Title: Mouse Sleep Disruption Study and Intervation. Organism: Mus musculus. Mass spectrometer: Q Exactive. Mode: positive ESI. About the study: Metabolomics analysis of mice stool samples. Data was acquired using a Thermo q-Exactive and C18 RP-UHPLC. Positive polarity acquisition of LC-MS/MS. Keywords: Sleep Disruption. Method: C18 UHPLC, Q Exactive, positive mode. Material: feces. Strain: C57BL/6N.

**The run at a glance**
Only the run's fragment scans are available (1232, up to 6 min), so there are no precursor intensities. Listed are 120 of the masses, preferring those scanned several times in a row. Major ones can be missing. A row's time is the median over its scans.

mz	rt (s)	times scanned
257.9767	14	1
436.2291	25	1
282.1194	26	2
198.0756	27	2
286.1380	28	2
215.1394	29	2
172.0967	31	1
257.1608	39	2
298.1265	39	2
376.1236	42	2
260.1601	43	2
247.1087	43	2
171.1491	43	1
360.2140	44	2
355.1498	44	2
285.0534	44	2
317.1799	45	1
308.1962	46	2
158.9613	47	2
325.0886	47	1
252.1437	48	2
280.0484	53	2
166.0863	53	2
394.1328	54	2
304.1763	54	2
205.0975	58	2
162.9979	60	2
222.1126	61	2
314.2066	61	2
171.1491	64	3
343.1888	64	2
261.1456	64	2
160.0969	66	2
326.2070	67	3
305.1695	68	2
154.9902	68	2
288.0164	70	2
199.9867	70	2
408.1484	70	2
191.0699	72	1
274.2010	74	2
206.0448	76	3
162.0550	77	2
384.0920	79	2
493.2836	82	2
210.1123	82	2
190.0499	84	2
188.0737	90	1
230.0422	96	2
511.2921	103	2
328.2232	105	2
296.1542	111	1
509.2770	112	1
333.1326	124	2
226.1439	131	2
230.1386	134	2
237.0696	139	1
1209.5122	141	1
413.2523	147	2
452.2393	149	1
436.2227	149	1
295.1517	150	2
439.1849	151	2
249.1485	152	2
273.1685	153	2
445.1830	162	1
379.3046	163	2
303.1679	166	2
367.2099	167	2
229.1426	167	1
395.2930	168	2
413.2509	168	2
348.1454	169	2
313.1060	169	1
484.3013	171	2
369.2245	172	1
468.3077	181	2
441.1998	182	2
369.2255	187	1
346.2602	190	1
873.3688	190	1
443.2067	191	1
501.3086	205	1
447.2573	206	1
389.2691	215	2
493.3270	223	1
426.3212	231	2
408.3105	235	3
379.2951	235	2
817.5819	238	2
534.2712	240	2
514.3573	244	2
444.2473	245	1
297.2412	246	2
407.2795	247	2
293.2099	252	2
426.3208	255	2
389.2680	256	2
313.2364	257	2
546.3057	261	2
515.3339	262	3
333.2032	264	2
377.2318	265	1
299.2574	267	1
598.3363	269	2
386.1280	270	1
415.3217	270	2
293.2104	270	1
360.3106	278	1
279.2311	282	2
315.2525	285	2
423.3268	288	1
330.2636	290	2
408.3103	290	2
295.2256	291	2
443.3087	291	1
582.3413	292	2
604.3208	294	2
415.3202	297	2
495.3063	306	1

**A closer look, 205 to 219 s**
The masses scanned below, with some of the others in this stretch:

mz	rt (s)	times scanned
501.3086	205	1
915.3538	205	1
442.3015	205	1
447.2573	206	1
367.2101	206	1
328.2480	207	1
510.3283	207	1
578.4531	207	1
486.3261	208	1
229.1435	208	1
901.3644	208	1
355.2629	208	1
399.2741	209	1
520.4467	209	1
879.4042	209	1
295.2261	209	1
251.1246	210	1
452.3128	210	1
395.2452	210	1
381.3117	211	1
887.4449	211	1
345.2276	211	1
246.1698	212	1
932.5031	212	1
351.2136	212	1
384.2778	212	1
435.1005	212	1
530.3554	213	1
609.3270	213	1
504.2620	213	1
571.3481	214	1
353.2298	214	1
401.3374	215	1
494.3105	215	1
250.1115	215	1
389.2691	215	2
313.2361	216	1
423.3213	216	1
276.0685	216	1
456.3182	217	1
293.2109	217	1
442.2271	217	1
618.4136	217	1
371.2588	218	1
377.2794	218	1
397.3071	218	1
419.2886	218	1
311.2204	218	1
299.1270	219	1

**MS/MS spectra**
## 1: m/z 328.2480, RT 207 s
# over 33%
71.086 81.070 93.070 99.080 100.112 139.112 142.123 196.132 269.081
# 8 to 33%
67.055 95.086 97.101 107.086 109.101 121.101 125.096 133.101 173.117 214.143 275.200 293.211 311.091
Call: Ion formula C18H34NO4+; adduct and structure open. (p = 0.99).
Assigned peaks: m/z 293.211 C18H29O3+ (loss of H2O + NH3); m/z 275.200 C18H27O2+ (loss of 2 H2O + NH3); m/z 214.143 C11H20NO3+ (loss of C7H14O); m/z 196.132 C11H18NO2+ (loss of C7H16O2); m/z 173.117 C9H17O3+ (loss of C9H17NO); m/z 142.123 C8H16NO+ (loss of C10H18O3); m/z 139.112 C9H15O+ (loss of C9H19NO3); m/z 133.101 C10H13+; m/z 125.096 C8H13O+; m/z 121.101 C9H13+; m/z 109.101 C8H13+; m/z 107.086 C8H11+; m/z 100.112 C6H14N+; m/z 99.080 C6H11O+; m/z 97.101 C7H13+; m/z 95.086 C7H11+; m/z 93.070 C7H9+; m/z 81.070 C6H9+; m/z 71.086 C5H11+; m/z 67.055 C5H7+

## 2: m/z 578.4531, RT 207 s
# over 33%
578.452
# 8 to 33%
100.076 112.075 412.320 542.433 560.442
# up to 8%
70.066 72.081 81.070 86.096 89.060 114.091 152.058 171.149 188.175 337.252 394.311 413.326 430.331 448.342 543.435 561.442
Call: Ion C33H60N3O5+, likely [M+H]+ of C33H59N3O5; structure open. (p = 0.98). Likely class: Steroids and steroid derivatives.
Assigned peaks: m/z 578.452 precursor; m/z 560.442 C33H58N3O4+ (loss of H2O); m/z 542.433 C33H56N3O3+ (loss of 2 H2O); m/z 448.342 C27H46NO4+ (loss of C6H14N2O); m/z 430.331 C27H44NO3+ (loss of C6H16N2O2); m/z 188.175 C9H22N3O+; m/z 171.149 C9H19N2O+; m/z 114.091 C6H12NO+; m/z 112.075 C6H10NO+; m/z 100.076 C5H10NO+; m/z 86.096 C5H12N+; m/z 81.070 C6H9+; m/z 72.081 C4H10N+; m/z 70.066 C4H8N+
Possible structures for C33H59N3O5 [M+H]+ (probability): CC(=O)NCCCCNCCCNC(=O)CCC(C)C1CCC2C3C(O)C(O)C4CC(O)CCC4(C)C3CCC12C, p=12%; N-acetyl-spermidine-CA, CC(=O)NCCCCNCCCNC(=O)CCC(C)C1CCC2C3C(O)CC4CC(O)CCC4(C)C3CC(O)C12C, p=9%; CC(=O)NCCCNCCCCNC(=O)CCC(C)C1CCC2C3C(O)CC4CC(O)CCC4(C)C3CC(O)C12C (in silico), p=3%; something else, p=76%

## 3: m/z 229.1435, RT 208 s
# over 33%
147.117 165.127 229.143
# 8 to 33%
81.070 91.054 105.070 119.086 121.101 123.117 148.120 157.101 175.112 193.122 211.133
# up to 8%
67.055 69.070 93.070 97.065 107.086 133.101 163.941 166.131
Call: C12H20O4, [M+H]+: FA 12:2;O2 or an isomer (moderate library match).
Assigned peaks: m/z 229.143 precursor; m/z 193.122 C12H17O2+ (loss of 2 H2O); m/z 175.112 C12H15O+ (loss of 3 H2O); m/z 165.127 C11H17O+ (loss of CH2O2 + H2O); m/z 157.101 C12H13+; m/z 147.117 C11H15+; m/z 133.101 C10H13+; m/z 123.117 C9H15+ (loss of C3H6O4); m/z 121.101 C9H13+ (loss of C3H8O4); m/z 119.086 C9H11+; m/z 107.086 C8H11+ (loss of C4H10O4); m/z 105.070 C8H9+; m/z 97.065 C6H9O+ (loss of C6H12O3); m/z 93.070 C7H9+ (loss of C5H12O4); m/z 91.054 C7H7+; m/z 81.070 C6H9+ (loss of C6H12O4); m/z 69.070 C5H9+ (loss of C7H12O4); m/z 67.055 C5H7+ (loss of C7H14O4)

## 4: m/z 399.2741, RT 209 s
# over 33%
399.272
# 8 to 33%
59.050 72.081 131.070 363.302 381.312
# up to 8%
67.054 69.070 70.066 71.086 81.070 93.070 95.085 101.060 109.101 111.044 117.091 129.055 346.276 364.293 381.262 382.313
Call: Mass differences fit H2O to 381.262. Small ions: 131.070 C6H11O3+, 129.055 C6H9O3+, 117.091 C6H13O2+, 109.101 C8H13+, 101.060 C5H9O2+, 95.085 C7H11+, 93.070 C7H9+, 81.070 C6H9+, 72.081 C4H10N+, 71.086 C5H11+, 70.066 C4H8N+, 69.070 C5H9+, 67.054 C5H7+, 59.050 C3H7O+.

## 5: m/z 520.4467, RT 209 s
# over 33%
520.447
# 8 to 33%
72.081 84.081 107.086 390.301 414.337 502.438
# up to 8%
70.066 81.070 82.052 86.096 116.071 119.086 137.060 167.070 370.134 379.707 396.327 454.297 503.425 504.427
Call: Ion formula probably C31H58N3O3+. (p = 0.84).
Assigned peaks: m/z 520.447 precursor; m/z 504.427 C31H56N2O3+•; m/z 502.438 C31H56N3O2+ (loss of H2O); m/z 390.301 C24H40NO3+ (loss of C7H18N2); m/z 167.070 C9H11O3+; m/z 137.060 C8H9O2+; m/z 119.086 C9H11+; m/z 116.071 C5H10NO2+; m/z 107.086 C8H11+; m/z 86.096 C5H12N+; m/z 84.081 C5H10N+; m/z 81.070 C6H9+; m/z 72.081 C4H10N+; m/z 70.066 C4H8N+
Possible structures for C31H57N3O3 [M+H]+ (probability): CC(CCC(=O)O)C1CCC2C3C(O)CC4CC(NCCCNCCCCN)CCC4(C)C3CCC12C, p=12%; CC(CCC(=O)NCCCNCCCCN)C1CCC2C3CC(O)C4CC(O)CCC4(C)C3CCC12C (in silico), p=3%; CC(CCC(=O)NCCCN(C)CCCN)C1CCC2C3CCC4CC(O)CCC4(C)C3C(O)CC12C, p=3%; something else, p=82%

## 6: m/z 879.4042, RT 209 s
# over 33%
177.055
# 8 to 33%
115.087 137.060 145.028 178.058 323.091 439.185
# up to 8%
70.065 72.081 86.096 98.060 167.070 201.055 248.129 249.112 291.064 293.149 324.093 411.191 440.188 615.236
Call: Small ions: 115.087 C5H11N2O+, 72.081 C4H10N+, 70.065 C4H8N+.

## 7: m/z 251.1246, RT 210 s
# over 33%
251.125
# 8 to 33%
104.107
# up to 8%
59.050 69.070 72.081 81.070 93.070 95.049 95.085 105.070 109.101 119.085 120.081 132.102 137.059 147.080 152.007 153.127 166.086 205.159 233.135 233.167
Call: Appears at about the same time as scan 3, and together they fit one molecule, C12H20O4, as [M+H]+ there and [M+Na]+ here. From this scan alone: Small ions: 109.101 C8H13+, 104.107 C5H14NO+, 95.085 C7H11+, 93.070 C7H9+, 81.070 C6H9+, 72.081 C4H10N+, 69.070 C5H9+, 59.050 C3H7O+.

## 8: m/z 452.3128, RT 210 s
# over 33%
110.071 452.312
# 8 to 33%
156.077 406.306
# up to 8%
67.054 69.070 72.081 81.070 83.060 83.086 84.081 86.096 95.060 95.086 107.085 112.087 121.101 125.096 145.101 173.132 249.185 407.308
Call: Level 3: related to the [M+H-H2O]+ ion of His-CA, CC(CCC(=O)NC(Cc1c[nH]cn1)C(=O)O)C1CCC2C3C(O)CC4CC(O)CCC4(C)C3CC(O)C12C, with -C6H4 (-76.0313 Da). That gives C24H42N3O5+. The scaffold is a hypothesis.
Assigned peaks: m/z 452.312 precursor; m/z 156.077 C6H10N3O2+; m/z 145.101 C11H13+; m/z 125.096 C8H13O+; m/z 121.101 C9H13+; m/z 112.087 C5H10N3+; m/z 110.071 C5H8N3+; m/z 107.085 C8H11+; m/z 95.086 C7H11+; m/z 95.060 C5H7N2+; m/z 83.086 C6H11+; m/z 83.060 C4H7N2+; m/z 81.070 C6H9+; m/z 69.070 C5H9+; m/z 67.054 C5H7+

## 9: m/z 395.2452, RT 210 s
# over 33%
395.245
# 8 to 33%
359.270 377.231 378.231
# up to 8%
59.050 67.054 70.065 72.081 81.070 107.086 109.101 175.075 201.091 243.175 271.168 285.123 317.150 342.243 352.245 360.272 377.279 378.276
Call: Mass differences fit HCl to 359.270. Small ions: 109.101 C8H13+, 81.070 C6H9+, 72.081 C4H10N+, 70.065 C4H8N+, 67.054 C5H7+, 59.050 C3H7O+.

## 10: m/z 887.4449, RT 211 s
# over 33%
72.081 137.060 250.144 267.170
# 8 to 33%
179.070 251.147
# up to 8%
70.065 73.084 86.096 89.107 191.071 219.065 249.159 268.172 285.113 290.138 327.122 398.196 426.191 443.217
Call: Small ions: 86.096 C5H12N+, 72.081 C4H10N+.

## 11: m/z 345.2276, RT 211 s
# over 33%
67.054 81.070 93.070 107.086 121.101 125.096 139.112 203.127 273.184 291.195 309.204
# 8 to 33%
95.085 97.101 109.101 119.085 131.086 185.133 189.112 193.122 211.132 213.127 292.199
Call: Ion C18H33O6+, likely [M+H]+ of C18H32O6; structure open. (p = 0.97).
Assigned peaks: m/z 309.204 C18H29O4+ (loss of 2 H2O); m/z 291.195 C18H27O3+ (loss of 3 H2O); m/z 273.184 C18H25O2+; m/z 213.127 C15H17O+; m/z 211.132 C12H19O3+ (loss of C6H14O3); m/z 203.127 C10H19O4+ (loss of C8H14O2); m/z 189.112 C9H17O4+ (loss of C9H16O2); m/z 185.133 C14H17+; m/z 139.112 C9H15O+; m/z 131.086 C10H11+; m/z 125.096 C8H13O+; m/z 121.101 C9H13+; m/z 119.085 C9H11+; m/z 109.101 C8H13+; m/z 107.086 C8H11+; m/z 97.101 C7H13+; m/z 95.085 C7H11+; m/z 93.070 C7H9+; m/z 81.070 C6H9+; m/z 67.054 C5H7+
Possible structures for C18H32O6 [M+H]+ (probability): delta14-9-PhytoF, CCC(O)C=CC(O)C1CC(O)C(CCCCCCCC(=O)O)O1, p=13%; FA 18:2+4O, CCC(O)C1CC(O)C(C=CC(O)CCCCCCCC(=O)O)O1, p=8%; delta10-13-PhytoF, CCC1OC(C(O)C=CC(O)CCCCCCCC(=O)O)CC1O, p=6%; delta14-10-PhytoF, CCC(O)C=CC1OC(C(O)CCCCCCCC(=O)O)CC1O, p=4%; something else, p=69%

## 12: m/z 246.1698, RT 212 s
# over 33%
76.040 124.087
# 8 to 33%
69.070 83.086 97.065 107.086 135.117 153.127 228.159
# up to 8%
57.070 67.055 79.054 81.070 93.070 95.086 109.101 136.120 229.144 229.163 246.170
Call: Comes out with scan 3, and the two masses fit one molecule, C12H20O4, as [M+H]+ there and [M+NH4]+ here. That would make the ion C12H24NO4+.
Assigned peaks: m/z 246.170 precursor; m/z 228.159 C12H22NO3+ (loss of H2O); m/z 153.127 C10H17O+ (loss of C2H7NO3); m/z 135.117 C10H15+; m/z 107.086 C8H11+; m/z 97.065 C6H9O+ (loss of C6H15NO3); m/z 93.070 C7H9+; m/z 83.086 C6H11+ (loss of C6H13NO4); m/z 81.070 C6H9+ (loss of C6H15NO4); m/z 79.054 C6H7+; m/z 76.040 C2H6NO2+ (loss of C10H18O2); m/z 69.070 C5H9+ (loss of C7H15NO4); m/z 57.070 C4H9+ (loss of C8H15NO4)

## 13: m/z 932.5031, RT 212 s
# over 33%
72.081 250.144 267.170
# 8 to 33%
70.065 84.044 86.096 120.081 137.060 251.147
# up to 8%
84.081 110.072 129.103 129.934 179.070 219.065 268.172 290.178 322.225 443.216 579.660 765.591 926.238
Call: Small ions: 129.103 C6H13N2O+, 120.081 C8H10N+, 86.096 C5H12N+, 84.081 C5H10N+, 84.044 C4H6NO+, 72.081 C4H10N+, 70.065 C4H8N+.

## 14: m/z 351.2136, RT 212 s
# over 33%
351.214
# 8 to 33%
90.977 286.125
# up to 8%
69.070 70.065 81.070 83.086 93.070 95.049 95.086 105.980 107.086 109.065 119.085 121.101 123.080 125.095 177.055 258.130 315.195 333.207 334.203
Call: Small ions: 121.101 C9H13+, 119.085 C9H11+, 109.065 C7H9O+, 107.086 C8H11+, 95.086 C7H11+, 93.070 C7H9+, 83.086 C6H11+, 81.070 C6H9+, 70.065 C4H8N+, 69.070 C5H9+.

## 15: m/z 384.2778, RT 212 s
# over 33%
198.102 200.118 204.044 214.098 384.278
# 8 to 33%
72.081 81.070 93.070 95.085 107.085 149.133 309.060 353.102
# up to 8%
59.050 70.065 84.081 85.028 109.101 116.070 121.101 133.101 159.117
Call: Small ions: 159.117 C12H15+, 149.133 C11H17+, 133.101 C10H13+, 121.101 C9H13+, 116.070 C5H10NO2+, 109.101 C8H13+, 107.085 C8H11+, 95.085 C7H11+, 93.070 C7H9+, 85.028 C4H5O2+, 84.081 C5H10N+, 81.070 C6H9+, 72.081 C4H10N+, 70.065 C4H8N+, 59.050 C3H7O+.

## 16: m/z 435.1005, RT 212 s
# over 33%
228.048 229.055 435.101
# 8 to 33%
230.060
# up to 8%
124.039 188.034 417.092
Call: Formula candidates: C23H19N2O5S+ 0.41; C19H19N2O10+ 0.15.

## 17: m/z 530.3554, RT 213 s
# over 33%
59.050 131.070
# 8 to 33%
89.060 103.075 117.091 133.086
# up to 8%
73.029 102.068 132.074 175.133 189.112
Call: Ion formula probably C24H52NO11+. (p = 0.61).
Assigned peaks: m/z 189.112 C9H17O4+; m/z 133.086 C6H13O3+; m/z 131.070 C6H11O3+; m/z 117.091 C6H13O2+; m/z 103.075 C5H11O2+; m/z 89.060 C4H9O2+; m/z 59.050 C3H7O+

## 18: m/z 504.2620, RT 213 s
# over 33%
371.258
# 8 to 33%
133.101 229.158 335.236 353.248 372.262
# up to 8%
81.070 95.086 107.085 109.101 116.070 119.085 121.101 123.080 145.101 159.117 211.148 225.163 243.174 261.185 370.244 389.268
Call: Ion formula C24H42NO8S+; adduct and structure open.

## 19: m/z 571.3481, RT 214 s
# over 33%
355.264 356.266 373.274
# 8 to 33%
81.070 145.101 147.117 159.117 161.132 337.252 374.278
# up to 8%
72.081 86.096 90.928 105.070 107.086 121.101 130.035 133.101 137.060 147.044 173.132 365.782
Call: Ion C30H51O10+, likely [M+H]+ of C30H50O10; structure open. Much of the strong signal is not assigned to this ion.

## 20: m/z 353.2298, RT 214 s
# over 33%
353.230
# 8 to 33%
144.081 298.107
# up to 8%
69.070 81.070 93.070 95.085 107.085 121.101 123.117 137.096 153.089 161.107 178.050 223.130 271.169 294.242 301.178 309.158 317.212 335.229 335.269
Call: Ion formula probably C18H34NaO5+.

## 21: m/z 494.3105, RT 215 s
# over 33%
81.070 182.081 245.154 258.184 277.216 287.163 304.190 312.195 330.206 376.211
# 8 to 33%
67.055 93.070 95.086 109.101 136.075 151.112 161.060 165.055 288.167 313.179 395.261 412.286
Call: Ion C27H44NO7+, likely [M+H]+ of C27H43NO7; structure open. (p = 0.88).
Assigned peaks: m/z 412.286 C26H38NO3+; m/z 376.211 C21H30NO5+ (loss of C6H14O2); m/z 330.206 C20H28NO3+ (loss of C7H16O4); m/z 304.190 C18H26NO3+ (loss of C9H18O4); m/z 287.163 C18H23O3+; m/z 277.216 C18H29O2+; m/z 258.184 C17H24NO+; m/z 245.154 C16H21O2+; m/z 182.081 C9H12NO3+; m/z 165.055 C9H9O3+; m/z 161.060 C10H9O2+; m/z 151.112 C10H15O+; m/z 136.075 C8H10NO+; m/z 109.101 C8H13+; m/z 95.086 C7H11+; m/z 93.070 C7H9+; m/z 81.070 C6H9+; m/z 67.055 C5H7+

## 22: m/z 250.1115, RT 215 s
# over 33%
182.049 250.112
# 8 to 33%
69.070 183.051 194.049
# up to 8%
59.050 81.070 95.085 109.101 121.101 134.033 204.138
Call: [M+H]+ of C11H15N5S; best candidate, uncertain: N-(3-methylbut-2-enyl)-2-methylsulfanyl-7H-purin-6-amine, CSc1nc(NCC=C(C)C)c2[nH]cnc2n1. (p = 0.66). Likely class: Imidazopyrimidines.
Assigned peaks: m/z 250.112 precursor; m/z 194.049 C7H8N5S+ (loss of C4H8); m/z 182.049 C6H8N5S+ (loss of C5H8); m/z 95.085 C7H11+ (loss of C4H5N5S); m/z 81.070 C6H9+ (loss of C5H7N5S); m/z 69.070 C5H9+ (loss of C6H7N5S)
Possible structures for C11H15N5S [M+H]+ (probability): N-(3-methylbut-2-enyl)-2-methylsulfanyl-7H-purin-6-amine, CSc1nc(NCC=C(C)C)c2[nH]cnc2n1, p=66%; something else, p=34%

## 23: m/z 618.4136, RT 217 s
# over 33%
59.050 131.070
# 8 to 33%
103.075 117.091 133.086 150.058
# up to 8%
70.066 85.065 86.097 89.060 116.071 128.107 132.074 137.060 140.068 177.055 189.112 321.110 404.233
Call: Small ions: 131.070 C6H11O3+, 89.060 C4H9O2+, 59.050 C3H7O+.

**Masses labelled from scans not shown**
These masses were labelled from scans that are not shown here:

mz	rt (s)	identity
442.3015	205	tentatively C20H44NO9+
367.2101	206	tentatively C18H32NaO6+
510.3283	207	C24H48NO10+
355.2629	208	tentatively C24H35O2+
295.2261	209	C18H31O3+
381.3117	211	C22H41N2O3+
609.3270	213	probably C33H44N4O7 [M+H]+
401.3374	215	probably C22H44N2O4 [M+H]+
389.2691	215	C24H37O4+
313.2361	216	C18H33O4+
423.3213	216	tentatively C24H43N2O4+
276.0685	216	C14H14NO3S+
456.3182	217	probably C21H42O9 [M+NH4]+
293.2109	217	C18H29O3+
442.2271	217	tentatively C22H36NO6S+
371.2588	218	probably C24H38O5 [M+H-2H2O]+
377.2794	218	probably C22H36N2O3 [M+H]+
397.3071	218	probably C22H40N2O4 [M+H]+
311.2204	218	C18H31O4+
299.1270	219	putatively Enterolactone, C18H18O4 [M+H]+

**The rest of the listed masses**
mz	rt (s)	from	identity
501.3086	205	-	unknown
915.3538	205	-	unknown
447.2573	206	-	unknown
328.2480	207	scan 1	C18H34NO4+
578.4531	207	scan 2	probably C33H59N3O5 [M+H]+
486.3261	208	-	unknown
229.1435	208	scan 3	tentatively FA 12:2;O2 or an isomer, C12H20O4 [M+H]+
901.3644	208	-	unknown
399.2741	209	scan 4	unknown
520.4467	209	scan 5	tentatively C31H58N3O3+
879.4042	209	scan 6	unknown
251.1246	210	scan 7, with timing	probably [M+Na]+ of the molecule that gives 229.1435 (tentatively FA 12:2;O2 or an isomer)
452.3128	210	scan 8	C24H42N3O5+
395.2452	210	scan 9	unknown
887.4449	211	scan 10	unknown
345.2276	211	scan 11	probably C18H32O6 [M+H]+
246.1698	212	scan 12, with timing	probably [M+NH4]+ of the molecule that gives 229.1435 (tentatively FA 12:2;O2 or an isomer)
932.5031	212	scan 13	unknown
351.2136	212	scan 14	unknown
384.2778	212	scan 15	unknown
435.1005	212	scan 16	unknown
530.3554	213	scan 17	tentatively C24H52NO11+
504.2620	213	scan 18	probably C24H42NO8S+
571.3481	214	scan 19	probably C30H50O10 [M+H]+ (the spectrum may be mixed)
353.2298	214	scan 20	tentatively C18H34NaO5+
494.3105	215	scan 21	probably C27H43NO7 [M+H]+
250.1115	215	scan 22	tentatively N-(3-methylbut-2-enyl)-2-methylsulfanyl-7H-purin-6-amine, C11H15N5S [M+H]+
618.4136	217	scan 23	unknown
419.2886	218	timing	probably [M+Na]+ of the molecule that gives 397.3071 (C22H40N2O4)

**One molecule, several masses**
- At 208 s, 3 masses probably come from one molecule, tentatively FA 12:2;O2 or an isomer (C12H20O4): 229.1435 [M+H]+, 251.1246 [M+Na]+ and 246.1698 [M+NH4]+.
- At 218 s, 2 masses probably come from one molecule, C22H40N2O4: 397.3071 [M+H]+ and 419.2886 [M+Na]+.